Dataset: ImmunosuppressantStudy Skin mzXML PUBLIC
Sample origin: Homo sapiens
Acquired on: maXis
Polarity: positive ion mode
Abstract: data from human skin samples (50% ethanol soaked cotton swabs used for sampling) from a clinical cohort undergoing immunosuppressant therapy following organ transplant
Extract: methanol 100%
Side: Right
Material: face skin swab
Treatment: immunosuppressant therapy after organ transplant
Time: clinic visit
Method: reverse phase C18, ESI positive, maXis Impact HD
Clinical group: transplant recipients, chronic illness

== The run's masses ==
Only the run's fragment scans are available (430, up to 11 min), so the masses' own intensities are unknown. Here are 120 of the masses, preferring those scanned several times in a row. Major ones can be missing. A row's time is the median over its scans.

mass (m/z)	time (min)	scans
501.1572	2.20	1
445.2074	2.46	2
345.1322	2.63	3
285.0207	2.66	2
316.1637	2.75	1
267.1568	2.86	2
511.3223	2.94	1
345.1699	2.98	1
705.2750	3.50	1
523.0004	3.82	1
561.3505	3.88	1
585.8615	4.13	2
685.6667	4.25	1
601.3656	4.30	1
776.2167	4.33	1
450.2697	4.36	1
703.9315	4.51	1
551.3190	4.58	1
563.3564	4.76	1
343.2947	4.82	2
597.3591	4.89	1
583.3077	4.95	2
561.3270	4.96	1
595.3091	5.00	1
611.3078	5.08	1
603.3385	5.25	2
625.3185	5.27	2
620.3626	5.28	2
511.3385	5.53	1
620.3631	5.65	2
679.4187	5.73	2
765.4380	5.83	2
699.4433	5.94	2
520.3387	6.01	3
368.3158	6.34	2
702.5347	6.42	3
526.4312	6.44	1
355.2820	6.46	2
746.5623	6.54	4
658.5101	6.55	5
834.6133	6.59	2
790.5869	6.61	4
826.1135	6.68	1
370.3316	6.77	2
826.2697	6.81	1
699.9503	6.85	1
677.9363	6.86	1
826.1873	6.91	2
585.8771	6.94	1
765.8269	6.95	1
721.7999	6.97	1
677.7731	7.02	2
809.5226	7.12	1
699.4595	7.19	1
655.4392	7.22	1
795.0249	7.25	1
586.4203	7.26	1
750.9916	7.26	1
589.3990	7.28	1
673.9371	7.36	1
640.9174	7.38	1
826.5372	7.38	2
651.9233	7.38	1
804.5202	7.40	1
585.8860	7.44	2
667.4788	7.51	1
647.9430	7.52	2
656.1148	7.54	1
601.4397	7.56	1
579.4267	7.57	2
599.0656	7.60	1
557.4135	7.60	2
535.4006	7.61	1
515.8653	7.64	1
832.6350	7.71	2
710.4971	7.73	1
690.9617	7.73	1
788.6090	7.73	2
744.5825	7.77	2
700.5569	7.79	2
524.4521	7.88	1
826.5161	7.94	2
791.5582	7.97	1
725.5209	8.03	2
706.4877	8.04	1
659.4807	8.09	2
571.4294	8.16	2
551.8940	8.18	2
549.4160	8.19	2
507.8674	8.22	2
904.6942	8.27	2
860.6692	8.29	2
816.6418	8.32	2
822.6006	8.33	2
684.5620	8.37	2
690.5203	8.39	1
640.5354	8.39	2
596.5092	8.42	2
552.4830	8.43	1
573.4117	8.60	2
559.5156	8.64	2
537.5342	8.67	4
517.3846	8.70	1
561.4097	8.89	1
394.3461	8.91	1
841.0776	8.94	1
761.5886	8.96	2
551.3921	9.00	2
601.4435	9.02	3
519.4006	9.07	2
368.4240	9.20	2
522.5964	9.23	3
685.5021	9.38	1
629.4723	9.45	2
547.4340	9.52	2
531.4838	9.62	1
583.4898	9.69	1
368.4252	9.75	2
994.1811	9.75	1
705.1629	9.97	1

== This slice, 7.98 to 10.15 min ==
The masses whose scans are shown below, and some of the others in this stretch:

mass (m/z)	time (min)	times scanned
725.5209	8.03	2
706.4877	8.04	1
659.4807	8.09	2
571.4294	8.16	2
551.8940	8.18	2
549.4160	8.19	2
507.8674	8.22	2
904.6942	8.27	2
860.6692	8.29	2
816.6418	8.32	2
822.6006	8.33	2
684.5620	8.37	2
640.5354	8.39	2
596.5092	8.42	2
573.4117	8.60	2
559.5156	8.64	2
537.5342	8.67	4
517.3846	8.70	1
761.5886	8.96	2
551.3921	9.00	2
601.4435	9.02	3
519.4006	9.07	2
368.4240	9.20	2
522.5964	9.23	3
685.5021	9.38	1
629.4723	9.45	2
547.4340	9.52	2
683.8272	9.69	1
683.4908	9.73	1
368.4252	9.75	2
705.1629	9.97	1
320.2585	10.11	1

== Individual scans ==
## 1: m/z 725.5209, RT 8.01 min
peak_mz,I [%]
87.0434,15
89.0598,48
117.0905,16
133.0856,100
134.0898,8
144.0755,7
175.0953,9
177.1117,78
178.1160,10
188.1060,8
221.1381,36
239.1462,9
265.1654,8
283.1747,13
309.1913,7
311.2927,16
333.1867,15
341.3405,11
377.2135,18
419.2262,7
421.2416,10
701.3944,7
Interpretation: Small ions: 89.0598 C4H9O2+, 87.0434 C4H7O2+.

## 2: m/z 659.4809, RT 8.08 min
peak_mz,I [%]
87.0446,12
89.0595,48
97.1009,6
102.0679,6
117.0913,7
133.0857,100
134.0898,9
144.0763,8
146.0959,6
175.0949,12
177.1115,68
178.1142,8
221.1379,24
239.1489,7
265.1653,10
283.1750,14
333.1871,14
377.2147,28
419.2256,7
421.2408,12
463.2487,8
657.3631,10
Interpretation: Small ions: 146.0959 C10H12N+, 144.0763 C5H10N3O2+, 97.1009 C7H13+, 89.0595 C4H9O2+, 87.0446 C4H7O2+.

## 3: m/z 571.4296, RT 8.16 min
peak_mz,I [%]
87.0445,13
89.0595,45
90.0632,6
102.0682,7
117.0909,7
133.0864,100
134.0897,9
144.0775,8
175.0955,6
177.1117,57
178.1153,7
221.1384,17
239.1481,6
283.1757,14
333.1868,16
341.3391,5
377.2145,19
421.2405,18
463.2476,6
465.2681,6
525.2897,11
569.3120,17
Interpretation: Small ions: 89.0595 C4H9O2+, 87.0445 C4H7O2+.

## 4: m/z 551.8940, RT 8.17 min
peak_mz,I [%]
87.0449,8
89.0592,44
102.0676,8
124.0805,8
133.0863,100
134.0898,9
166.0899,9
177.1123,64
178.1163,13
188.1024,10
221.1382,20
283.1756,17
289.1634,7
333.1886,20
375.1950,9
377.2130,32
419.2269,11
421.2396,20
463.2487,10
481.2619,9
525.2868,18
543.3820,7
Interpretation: Small ions: 89.0592 C4H9O2+, 87.0449 C4H7O2+.

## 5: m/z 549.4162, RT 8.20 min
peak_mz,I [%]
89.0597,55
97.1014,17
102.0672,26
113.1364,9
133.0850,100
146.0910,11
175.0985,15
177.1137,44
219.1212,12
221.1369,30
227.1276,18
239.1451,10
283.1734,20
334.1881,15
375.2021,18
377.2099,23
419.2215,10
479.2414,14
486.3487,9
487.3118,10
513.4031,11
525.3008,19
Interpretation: Tentative composition C33H57O6+. A better scan would help confirm this.

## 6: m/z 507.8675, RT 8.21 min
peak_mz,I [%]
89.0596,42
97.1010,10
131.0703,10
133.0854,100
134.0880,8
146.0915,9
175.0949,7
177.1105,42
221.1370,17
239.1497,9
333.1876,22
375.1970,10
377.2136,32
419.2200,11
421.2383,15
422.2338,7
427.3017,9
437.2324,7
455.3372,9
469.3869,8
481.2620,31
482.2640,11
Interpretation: Small ions: 146.0915 C5H12N3O2+, 97.1010 C7H13+, 89.0596 C4H9O2+.

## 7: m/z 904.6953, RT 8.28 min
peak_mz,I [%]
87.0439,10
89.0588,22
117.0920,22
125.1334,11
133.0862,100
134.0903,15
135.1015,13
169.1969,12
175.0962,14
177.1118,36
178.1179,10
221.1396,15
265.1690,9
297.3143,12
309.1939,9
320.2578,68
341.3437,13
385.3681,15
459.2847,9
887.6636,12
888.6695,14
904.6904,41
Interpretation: Tentative composition C46H98NO15+. (p = 0.78).
Assigned peaks: 87.0439 C4H7O2+; 89.0588 C4H9O2+; 117.0920 C6H13O2+; 125.1334 C9H17+; 135.1015 C6H15O3+; 175.0962 C8H15O4+; 297.3143 C20H41O+; 320.2578 C20H34NO2+; 341.3437 C22H45O2+; 385.3681 C24H49O3+; 887.6636 C46H95O15+; 904.6904 precursor

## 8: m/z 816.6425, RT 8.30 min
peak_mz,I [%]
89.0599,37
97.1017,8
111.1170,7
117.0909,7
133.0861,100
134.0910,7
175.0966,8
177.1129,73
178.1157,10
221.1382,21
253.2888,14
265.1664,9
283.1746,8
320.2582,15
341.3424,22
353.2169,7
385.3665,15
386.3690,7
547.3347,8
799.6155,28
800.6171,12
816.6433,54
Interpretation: Tentatively CCCCCCCCCCCCCCCCCCOCCOCCOCCOCCOCCOCCOCCOCCOCCOCCOCCOCCO or a related isomer (C42H86O13, [M+NH4]+). (p = 0.52).
Assigned peaks: 89.0599 C4H9O2+; 97.1017 C7H13+; 111.1170 C8H15+; 117.0909 C6H13O2+; 175.0966 C8H15O4+; 253.2888 C18H37+; 283.1746 C12H27O7+; 320.2582 C20H34NO2+; 341.3424 C22H45O2+; 353.2169 C16H33O8+; 385.3665 C24H49O3+; 547.3347 C24H51O13+; 799.6155 C42H87O13+; 816.6433 precursor
Ranked candidates for C42H86O13 [M+NH4]+: CCCCCCCCCCCCCCCCCCOCCOCCOCCOCCOCCOCCOCCOCCOCCOCCOCCOCCO, p=0.40; CC(CCC(COCCOCCOCCOCCOCCOCCOCCOCCOCCOCCOCCOCCO)C(C)CC(C)(C)C)CC(C)(C)C, p=0.03; not listed, p=0.57

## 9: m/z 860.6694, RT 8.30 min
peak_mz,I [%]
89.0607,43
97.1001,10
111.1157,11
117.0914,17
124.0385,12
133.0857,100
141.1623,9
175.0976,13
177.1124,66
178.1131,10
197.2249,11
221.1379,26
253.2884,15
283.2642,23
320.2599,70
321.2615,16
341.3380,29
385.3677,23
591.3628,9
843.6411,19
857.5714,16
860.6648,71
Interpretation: Tentative composition C44H94NO14+. (p = 0.56).
Assigned peaks: 89.0607 C4H9O2+; 117.0914 C6H13O2+; 175.0976 C8H15O4+; 253.2884 C18H37+; 283.2642 C18H35O2+; 320.2599 C20H34NO2+; 385.3677 C24H49O3+; 591.3628 C26H55O14+; 843.6411 C44H91O14+; 860.6648 precursor

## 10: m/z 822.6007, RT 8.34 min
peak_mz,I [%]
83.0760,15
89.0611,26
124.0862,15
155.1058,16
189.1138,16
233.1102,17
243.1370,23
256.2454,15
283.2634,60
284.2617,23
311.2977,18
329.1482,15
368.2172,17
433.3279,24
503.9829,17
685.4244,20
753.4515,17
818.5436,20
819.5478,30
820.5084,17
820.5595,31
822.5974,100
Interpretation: Small ions: 124.0862 C6H10N3+.

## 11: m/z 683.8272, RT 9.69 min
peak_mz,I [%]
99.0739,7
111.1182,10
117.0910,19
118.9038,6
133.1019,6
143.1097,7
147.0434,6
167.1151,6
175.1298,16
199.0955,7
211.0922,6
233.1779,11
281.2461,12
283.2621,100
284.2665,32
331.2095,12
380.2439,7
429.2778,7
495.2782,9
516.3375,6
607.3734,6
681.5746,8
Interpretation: Unknown.

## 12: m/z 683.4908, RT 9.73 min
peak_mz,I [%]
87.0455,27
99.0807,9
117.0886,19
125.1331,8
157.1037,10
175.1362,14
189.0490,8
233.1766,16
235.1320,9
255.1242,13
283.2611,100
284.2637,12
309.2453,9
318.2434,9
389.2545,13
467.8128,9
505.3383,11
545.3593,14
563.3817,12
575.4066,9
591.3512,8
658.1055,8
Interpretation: Small ions: 125.1331 C9H17+, 99.0807 C6H11O+.

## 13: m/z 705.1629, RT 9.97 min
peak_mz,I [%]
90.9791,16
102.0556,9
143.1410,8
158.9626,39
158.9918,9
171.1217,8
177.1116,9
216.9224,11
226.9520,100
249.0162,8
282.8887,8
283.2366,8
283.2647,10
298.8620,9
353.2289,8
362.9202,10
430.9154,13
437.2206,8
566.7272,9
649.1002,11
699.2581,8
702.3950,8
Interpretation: Neutral losses: C4H8 to 649.1002. Small ions: 102.0556 C4H8NO2+.

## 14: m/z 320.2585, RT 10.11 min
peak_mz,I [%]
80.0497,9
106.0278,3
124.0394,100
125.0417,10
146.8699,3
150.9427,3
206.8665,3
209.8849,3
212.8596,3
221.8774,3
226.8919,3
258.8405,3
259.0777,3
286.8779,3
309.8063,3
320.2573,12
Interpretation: The ion is C20H34NO2+. (p = 0.96).
Assigned peaks: 80.0497 C5H6N+; 124.0394 C6H6NO2+; 320.2573 precursor

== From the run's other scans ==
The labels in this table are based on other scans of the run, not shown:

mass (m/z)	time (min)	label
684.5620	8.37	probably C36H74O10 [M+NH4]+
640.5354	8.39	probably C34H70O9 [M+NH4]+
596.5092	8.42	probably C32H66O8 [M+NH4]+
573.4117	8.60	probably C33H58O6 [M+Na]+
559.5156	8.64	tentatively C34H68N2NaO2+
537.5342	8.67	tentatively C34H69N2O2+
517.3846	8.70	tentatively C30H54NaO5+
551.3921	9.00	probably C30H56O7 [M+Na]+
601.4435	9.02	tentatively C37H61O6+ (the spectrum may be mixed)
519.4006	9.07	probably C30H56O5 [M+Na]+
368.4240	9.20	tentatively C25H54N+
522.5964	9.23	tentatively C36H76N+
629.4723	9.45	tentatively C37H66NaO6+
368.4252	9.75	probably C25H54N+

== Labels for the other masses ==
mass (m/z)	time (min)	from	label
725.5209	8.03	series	probably an ethoxylated polymer, one of a series with steps of C2H4O
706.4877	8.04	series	probably an ethoxylated polymer, one of a series with steps of C2H4O
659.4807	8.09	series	probably an ethoxylated polymer, one of a series with steps of C2H4O
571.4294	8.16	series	probably an ethoxylated polymer, one of a series with steps of C2H4O
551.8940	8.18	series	probably an ethoxylated polymer, one of a series with steps of C2H4O
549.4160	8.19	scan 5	tentatively C33H57O6+, in a PEG-type series, so probably a contaminant
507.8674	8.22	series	probably an ethoxylated polymer, one of a series with steps of C2H4O
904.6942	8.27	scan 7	tentatively C46H98NO15+
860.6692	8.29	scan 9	tentatively C44H94NO14+
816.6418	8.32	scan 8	tentatively CCCCCCCCCCCCCCCCCCOCCOCCOCCOCCOCCOCCOCCOCCOCCOCCOCCOCCO or an isomer, C42H86O13 [M+NH4]+, usually a lab contaminant
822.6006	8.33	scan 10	unknown
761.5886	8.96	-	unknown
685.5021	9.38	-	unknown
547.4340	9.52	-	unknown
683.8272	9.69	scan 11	unknown
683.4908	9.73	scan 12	unknown
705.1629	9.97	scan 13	unknown
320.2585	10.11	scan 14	C20H34NO2+